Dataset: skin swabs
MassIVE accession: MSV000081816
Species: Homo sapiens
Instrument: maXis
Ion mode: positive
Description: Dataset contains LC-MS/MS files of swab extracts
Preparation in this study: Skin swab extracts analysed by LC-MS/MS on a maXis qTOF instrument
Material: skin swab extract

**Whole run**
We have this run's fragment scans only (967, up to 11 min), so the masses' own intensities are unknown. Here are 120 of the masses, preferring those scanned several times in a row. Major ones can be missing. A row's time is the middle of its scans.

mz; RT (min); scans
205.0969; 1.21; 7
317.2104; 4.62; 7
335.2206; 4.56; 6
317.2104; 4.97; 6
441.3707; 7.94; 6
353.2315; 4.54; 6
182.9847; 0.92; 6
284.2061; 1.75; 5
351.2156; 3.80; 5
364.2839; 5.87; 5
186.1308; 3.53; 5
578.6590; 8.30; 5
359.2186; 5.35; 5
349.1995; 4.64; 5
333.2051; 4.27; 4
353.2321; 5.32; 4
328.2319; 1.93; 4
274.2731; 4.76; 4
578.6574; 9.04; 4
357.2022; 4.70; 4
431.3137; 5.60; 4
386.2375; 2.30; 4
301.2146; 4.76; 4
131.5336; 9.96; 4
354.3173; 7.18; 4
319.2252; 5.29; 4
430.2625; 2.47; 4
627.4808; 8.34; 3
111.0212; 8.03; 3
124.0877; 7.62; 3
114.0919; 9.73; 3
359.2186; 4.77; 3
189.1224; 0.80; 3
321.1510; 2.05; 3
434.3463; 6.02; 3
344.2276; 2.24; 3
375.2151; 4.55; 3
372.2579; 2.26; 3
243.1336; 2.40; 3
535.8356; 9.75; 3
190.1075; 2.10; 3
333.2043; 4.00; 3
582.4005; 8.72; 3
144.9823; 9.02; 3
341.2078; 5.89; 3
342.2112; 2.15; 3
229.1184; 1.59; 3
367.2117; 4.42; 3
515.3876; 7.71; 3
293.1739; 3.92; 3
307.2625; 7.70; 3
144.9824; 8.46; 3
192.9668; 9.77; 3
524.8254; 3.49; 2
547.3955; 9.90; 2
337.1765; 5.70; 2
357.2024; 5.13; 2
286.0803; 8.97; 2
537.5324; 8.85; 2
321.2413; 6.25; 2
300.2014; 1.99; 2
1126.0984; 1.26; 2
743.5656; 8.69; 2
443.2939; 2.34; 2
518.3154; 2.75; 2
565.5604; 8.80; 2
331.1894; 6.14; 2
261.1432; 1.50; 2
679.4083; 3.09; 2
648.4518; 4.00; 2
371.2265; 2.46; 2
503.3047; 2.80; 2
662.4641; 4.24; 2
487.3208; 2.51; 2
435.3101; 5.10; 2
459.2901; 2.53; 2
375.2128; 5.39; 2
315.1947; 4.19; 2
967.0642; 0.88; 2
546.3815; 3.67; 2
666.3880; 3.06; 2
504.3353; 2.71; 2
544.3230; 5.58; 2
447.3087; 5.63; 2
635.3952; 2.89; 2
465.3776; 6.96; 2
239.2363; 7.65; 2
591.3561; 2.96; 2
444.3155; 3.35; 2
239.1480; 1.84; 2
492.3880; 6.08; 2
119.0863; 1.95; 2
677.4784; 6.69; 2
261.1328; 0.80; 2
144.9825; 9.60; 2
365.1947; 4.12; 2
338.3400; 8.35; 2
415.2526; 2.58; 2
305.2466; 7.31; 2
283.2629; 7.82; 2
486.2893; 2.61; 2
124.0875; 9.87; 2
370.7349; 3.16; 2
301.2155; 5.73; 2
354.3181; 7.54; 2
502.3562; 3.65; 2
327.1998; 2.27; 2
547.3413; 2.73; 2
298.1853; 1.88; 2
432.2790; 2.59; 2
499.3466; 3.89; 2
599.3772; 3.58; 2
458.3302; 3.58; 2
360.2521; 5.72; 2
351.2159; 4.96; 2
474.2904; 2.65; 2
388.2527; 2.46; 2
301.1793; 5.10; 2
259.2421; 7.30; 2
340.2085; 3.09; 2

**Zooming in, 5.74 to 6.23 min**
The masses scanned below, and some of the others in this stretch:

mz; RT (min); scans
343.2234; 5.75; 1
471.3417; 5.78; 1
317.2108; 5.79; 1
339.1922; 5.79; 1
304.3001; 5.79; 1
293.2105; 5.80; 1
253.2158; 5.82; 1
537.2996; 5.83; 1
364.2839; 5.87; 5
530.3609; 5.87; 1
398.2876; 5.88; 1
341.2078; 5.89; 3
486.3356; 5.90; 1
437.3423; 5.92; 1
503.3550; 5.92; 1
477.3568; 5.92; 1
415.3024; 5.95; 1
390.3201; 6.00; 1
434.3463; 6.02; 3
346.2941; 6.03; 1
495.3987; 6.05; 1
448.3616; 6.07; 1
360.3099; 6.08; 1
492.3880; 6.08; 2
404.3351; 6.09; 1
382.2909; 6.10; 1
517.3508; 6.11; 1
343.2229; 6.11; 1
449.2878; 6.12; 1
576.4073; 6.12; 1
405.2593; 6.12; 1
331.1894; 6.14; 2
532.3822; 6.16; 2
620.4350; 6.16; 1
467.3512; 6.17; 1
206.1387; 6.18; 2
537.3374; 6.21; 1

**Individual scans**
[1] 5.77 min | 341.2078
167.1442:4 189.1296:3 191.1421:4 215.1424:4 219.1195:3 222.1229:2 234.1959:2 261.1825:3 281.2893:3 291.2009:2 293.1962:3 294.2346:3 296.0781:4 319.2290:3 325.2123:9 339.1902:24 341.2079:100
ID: The ion is C20H30NaO3+. Another ion of the same compound would help confirm this.

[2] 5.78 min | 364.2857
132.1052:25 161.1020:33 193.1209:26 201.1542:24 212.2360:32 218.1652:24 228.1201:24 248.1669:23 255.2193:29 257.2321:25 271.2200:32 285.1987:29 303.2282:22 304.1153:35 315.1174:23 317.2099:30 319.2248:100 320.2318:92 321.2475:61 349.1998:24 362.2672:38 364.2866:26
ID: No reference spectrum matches. No formula scored well. Mass differences fit C2H7N to 319.2248.

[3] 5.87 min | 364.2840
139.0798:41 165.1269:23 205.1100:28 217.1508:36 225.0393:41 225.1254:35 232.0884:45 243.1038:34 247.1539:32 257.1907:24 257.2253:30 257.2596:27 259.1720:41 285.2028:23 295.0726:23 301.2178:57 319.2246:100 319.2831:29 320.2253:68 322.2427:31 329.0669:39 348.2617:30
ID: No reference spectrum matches. Candidate ion formulas, none certain: C22H38NO3+, score 0.52. Top candidate: [M+H]+ of C22H37NO3. Under C22H38NO3+: fragment formulas: 320.2253 C19H30NO3+, 319.2246 C20H31O3+, 301.2178 C20H29O2+, 257.2253 C19H29+, 165.1269 C11H17O+. Mass differences fit C2H7N to 319.2246.

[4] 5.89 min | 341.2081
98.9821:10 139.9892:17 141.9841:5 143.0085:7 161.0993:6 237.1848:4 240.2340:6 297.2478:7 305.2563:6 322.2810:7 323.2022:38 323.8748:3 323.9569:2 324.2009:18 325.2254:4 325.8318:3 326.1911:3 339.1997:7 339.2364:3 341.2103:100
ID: The ion is C20H30NaO3+. Another ion of the same compound would help confirm this.

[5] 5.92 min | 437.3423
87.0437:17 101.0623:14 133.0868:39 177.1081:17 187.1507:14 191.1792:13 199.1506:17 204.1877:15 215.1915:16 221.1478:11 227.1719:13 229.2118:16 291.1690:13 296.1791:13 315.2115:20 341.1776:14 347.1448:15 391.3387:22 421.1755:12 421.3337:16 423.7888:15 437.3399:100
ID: Tentative composition C30H45O2+. This scan alone may not settle the call. Much of the strong signal is not assigned to this ion.

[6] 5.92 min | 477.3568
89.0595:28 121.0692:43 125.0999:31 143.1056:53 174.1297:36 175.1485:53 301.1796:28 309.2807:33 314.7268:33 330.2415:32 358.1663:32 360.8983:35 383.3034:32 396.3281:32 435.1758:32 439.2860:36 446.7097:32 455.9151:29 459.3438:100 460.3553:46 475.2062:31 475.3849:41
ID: Tentative composition C29H49O5+. Much of the strong signal is not assigned to this ion.

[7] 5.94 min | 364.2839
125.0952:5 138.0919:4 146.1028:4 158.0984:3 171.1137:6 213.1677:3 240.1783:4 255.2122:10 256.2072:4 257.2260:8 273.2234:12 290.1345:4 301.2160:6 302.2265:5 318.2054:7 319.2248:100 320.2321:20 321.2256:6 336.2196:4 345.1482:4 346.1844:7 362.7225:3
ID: Tentative composition C22H38NO3+.
Assigned peaks: 319.2248: C20H31O3+ | 301.2160: C20H29O2+ | 273.2234: C19H29O+ | 257.2260: C19H29+ | 255.2122: C19H27+ | 138.0919: C8H12NO+ | 125.0952: C8H13O+

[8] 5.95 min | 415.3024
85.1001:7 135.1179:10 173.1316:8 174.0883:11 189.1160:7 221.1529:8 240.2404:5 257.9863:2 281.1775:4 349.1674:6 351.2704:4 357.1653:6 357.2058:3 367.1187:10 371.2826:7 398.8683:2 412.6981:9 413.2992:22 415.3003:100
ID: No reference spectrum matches. No formula scored well. Fragments with one fitting formula: 135.1179 C10H15+, 85.1001 C6H13+.

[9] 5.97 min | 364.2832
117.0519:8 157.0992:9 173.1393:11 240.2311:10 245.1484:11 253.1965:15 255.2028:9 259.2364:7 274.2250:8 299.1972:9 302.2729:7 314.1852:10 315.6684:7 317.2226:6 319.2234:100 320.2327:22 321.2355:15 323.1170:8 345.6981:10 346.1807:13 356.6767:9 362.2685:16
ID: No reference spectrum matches. Candidate ion formulas, none certain: C22H38NO3+, score 0.59. Top candidate: [M+H]+ of C22H37NO3. Under C22H38NO3+: assigned product ions: 319.2234 C20H31O3+, 253.1965 C19H25+, 240.2311 C15H30NO+, 157.0992 C12H13+. Mass differences fit C2H7N to 319.2234.

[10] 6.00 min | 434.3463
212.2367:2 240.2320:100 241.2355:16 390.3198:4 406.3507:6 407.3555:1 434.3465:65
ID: C23H48NO6+; most likely C23H47NO6 as [M+H]+. No structure assigned.
Assigned peaks: 434.3465: precursor | 406.3507: C22H48NO5+ | 390.3198: C21H44NO5+ | 240.2320: C15H30NO+
Candidates for C23H47NO6 [M+H]+, with the chance of each: CCCCCCCCCCCCN(C=O)CCOCCOCCOCCOCCO (in silico) 0.23 | something else 0.77

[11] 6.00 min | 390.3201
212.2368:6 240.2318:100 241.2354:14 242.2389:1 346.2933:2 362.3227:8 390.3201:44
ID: C21H44NO5+; most likely C21H43NO5 as [M+H]+. No structure assigned.
Assigned peaks: 390.3201: precursor | 362.3227: C20H44NO4+ | 240.2318: C15H30NO+ | 212.2368: C14H30N+
Candidates for C21H43NO5 [M+H]+, with the chance of each: CCCCCCCCCCCCN(C=O)CCOCCOCCOCCO (in silico) 0.23 | something else 0.77

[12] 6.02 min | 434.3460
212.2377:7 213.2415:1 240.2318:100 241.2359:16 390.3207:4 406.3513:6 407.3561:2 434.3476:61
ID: C23H48NO6+; most likely C23H47NO6 as [M+H]+. No structure assigned.
Assigned peaks: 434.3476: precursor | 406.3513: C22H48NO5+ | 240.2318: C15H30NO+ | 212.2377: C14H30N+
Candidates for C23H47NO6 [M+H]+, with the chance of each: CCCCCCCCCCCCN(C=O)CCOCCOCCOCCOCCO (in silico) 0.23 | something else 0.77

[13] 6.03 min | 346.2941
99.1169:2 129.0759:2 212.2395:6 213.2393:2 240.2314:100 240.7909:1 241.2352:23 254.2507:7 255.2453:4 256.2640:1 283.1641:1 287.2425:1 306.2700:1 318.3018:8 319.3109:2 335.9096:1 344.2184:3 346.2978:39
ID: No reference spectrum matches. Candidate ion formulas, none certain: C19H40NO4+, score 0.45.

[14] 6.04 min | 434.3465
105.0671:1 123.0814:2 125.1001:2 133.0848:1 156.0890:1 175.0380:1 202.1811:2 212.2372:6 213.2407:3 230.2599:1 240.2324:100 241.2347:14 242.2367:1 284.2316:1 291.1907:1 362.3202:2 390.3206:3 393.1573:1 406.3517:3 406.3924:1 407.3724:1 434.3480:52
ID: C23H48NO6+; most likely C23H47NO6 as [M+H]+. No structure assigned.
Assigned peaks: 434.3480: precursor | 240.2324: C15H30NO+ | 212.2372: C14H30N+
Candidates for C23H47NO6 [M+H]+, with the chance of each: CCCCCCCCCCCCN(C=O)CCOCCOCCOCCOCCO (in silico) 0.23 | something else 0.77

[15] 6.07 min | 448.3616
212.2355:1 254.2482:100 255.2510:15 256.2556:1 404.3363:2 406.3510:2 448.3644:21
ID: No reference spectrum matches. No formula scored well.

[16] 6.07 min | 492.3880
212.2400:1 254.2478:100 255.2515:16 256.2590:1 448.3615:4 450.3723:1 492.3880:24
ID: Tentative composition C26H54NO7+.
Assigned peaks: 492.3880: precursor | 254.2478: C16H32NO+

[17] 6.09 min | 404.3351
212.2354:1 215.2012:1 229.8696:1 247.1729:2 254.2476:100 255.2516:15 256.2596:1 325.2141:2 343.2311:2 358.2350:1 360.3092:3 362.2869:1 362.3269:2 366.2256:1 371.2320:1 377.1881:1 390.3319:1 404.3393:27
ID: C22H46NO5+; most likely C22H45NO5 as [M+H]+. No structure assigned. This scan alone may not settle the call.
Assigned peaks: 404.3393: precursor | 254.2476: C16H32NO+
Candidates for C22H45NO5 [M+H]+, with the chance of each: CCCCCCCCCCCCCC(=O)NCCOCCOCCOCCO (in silico) 0.17 | something else 0.83

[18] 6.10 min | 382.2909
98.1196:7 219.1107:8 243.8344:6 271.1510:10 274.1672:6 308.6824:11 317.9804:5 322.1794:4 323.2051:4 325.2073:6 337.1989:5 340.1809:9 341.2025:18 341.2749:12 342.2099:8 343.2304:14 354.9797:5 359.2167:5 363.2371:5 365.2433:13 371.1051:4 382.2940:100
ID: The ion is C20H41NNaO4+. Another ion of the same compound would help confirm this.

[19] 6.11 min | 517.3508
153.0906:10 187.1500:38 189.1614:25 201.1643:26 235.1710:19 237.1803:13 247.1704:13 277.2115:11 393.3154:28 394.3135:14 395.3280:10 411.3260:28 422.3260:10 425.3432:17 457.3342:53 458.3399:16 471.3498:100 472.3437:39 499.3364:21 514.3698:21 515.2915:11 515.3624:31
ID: C31H49O6+; most likely C31H48O6 as [M+H]+. No structure assigned.
Assigned peaks: 499.3364: C31H47O5+ | 471.3498: C30H47O4+ | 457.3342: C29H45O4+ | 425.3432: C29H45O2+ | 411.3260: C28H43O2+ | 395.3280: C28H43O+ | 393.3154: C28H41O+ | 247.1704: C16H23O2+ | 235.1710: C15H23O2+ | 201.1643: C15H21+ | 189.1614: C14H21+ | 187.1500: C14H19+ | 153.0906: C9H13O2+
Candidates for C31H48O6 [M+H]+, with the chance of each: COC(=O)C12CCC(C)(C)CC1C1=CCC3C(C)(CC(=O)O)C(C(C)(C)C(=O)O)CCC3(C)C1(C)CC2 0.05 | C=C(C)C1CCC2(C(=O)OC)CCC3(C)C(CCC4C(C)(CC(=O)O)C(C(C)(C)C(=O)O)CCC43C)C12 0.05 | COC(=O)C(C)(C)C1CCC2(C)C(CC=C3C4CC(C)(C)CCC4(C(=O)O)CCC32C)C1(C)CC(=O)O (in silico) 0.05 | phytolaccagenic acid, COC(=O)C1(C)CCC2(C(=O)O)CCC3(C)C(=CCC4C5(C)CCC(O)C(C)(CO)C5CCC43C)C2C1 0.05 | something else 0.80

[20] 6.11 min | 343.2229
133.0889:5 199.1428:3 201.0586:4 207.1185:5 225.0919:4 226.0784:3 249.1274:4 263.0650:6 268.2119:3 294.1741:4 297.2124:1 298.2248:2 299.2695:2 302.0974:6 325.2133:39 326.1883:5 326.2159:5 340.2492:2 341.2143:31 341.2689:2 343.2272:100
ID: Tentative composition C20H32NaO3+. This scan alone may not settle the call.

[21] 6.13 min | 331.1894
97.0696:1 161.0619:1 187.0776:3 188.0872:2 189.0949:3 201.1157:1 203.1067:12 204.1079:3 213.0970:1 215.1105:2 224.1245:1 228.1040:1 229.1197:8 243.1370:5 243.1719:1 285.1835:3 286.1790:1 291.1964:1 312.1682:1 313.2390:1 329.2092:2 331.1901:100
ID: C20H27O4+; most likely C20H26O4 as [M+H]+. No structure assigned.
Assigned peaks: 331.1901: precursor | 285.1835: C19H25O2+ | 243.1719: C17H23O+ | 243.1370: C16H19O2+ | 229.1197: C15H17O2+ | 203.1067: C13H15O2+
Candidates for C20H26O4 [M+H]+, with the chance of each: Carnosol, CC(C)c1cc2c(c(O)c1O)C13CCCC(C)(C)C1CC2OC3=O 0.25 | CC(C)c1cc2c(cc1O)C(=O)CC1C(C)(C(=O)O)CCCC21C 0.04 | something else 0.71

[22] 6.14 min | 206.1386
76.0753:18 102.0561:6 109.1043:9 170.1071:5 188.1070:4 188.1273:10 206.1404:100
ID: [M+H]+ of C9H19NO4; probably Dexpanthenol, CC(C)(CO)C(O)C(=O)NCCCO or a near isomer.
Assigned peaks: 206.1404: precursor | 188.1273: C9H18NO3+ | 102.0561: C4H8NO2+ | 76.0753: C3H10NO+
Candidates for C9H19NO4 [M+H]+, with the chance of each: Dexpanthenol, CC(C)(CO)C(O)C(=O)NCCCO 0.17 | something else 0.83

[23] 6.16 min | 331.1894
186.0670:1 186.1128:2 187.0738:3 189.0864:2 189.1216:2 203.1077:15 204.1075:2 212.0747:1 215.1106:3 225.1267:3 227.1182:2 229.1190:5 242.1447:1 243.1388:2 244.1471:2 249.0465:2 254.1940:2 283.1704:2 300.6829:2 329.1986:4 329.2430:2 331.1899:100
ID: C20H27O4+; most likely C20H26O4 as [M+H]+. No structure assigned.

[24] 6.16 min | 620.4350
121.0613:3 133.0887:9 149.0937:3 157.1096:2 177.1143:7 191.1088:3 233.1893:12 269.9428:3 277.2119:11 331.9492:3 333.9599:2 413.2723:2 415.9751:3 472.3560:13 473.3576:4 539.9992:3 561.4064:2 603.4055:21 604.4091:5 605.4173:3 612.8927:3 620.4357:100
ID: Tentative composition C32H62NO10+.
Assigned peaks: 620.4357: precursor | 603.4055: C32H59O10+ | 413.2723: C19H41O9+ | 233.1893: C16H25O+

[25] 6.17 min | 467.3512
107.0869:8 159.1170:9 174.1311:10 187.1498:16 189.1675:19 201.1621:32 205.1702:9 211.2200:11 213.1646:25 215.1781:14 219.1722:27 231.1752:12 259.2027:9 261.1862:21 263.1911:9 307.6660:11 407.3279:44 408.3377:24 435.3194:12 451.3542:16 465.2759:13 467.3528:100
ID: Tentative composition C31H47O3+.
Assigned peaks: 467.3528: precursor | 407.3279: C29H43O+ | 261.1862: C17H25O2+ | 259.2027: C18H27O+ | 231.1752: C16H23O+ | 219.1722: C15H23O+ | 215.1781: C16H23+ | 213.1646: C16H21+ | 201.1621: C15H21+ | 187.1498: C14H19+ | 159.1170: C12H15+ | 107.0869: C8H11+

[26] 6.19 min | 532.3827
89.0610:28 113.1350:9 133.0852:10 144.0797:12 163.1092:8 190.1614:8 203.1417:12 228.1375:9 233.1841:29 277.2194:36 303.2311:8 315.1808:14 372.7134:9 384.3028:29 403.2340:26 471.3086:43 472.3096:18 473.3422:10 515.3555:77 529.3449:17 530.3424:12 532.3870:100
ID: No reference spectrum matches. No formula scored well. Mass differences fit NH3 to 515.3555. Fragments with one fitting formula: 89.0610 C4H9O2+.

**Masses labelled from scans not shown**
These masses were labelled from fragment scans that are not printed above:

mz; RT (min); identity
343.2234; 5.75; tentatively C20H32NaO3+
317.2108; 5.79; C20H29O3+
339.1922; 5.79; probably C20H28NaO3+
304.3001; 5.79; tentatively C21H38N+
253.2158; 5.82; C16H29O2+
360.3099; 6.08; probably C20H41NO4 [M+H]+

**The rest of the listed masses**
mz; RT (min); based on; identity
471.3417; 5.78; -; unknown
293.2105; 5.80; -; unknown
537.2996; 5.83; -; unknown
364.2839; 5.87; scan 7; tentatively C22H38NO3+
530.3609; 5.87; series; likely an ethoxylated polymer, in a series 44.026 Da apart in neutral mass
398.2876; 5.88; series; likely an ethoxylated polymer, in a series 44.026 Da apart in neutral mass
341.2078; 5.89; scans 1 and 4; probably C20H30NaO3+
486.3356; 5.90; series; likely an ethoxylated polymer, in a series 44.026 Da apart in neutral mass
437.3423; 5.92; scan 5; tentatively C30H45O2+ (the spectrum may be mixed)
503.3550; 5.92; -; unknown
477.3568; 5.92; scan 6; tentatively C29H49O5+ (the spectrum may be mixed)
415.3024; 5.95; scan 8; unknown
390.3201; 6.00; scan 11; probably C21H43NO5 [M+H]+
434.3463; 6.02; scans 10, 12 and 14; probably C23H47NO6 [M+H]+
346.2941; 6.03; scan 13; unknown
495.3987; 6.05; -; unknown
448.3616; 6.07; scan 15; unknown
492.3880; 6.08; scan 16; tentatively C26H54NO7+
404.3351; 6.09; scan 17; probably C22H45NO5 [M+H]+
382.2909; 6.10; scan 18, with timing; probably [M+Na]+ of the molecule that gives 360.3099 (C20H41NO4)
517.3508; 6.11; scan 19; probably C31H48O6 [M+H]+
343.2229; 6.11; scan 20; tentatively C20H32NaO3+
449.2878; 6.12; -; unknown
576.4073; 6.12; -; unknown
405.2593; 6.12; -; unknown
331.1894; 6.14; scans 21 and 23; probably C20H26O4 [M+H]+
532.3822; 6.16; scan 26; unknown
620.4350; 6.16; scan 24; tentatively C32H62NO10+
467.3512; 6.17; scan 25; tentatively C31H47O3+
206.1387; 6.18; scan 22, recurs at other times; likely Dexpanthenol or an isomer, C9H19NO4 [M+H]+ (perhaps background, or a peak's tail)
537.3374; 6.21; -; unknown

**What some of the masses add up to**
- At 6.08 min, 2 masses probably come from one molecule, C20H41NO4: 360.3099 [M+H]+ and 382.2909 [M+Na]+.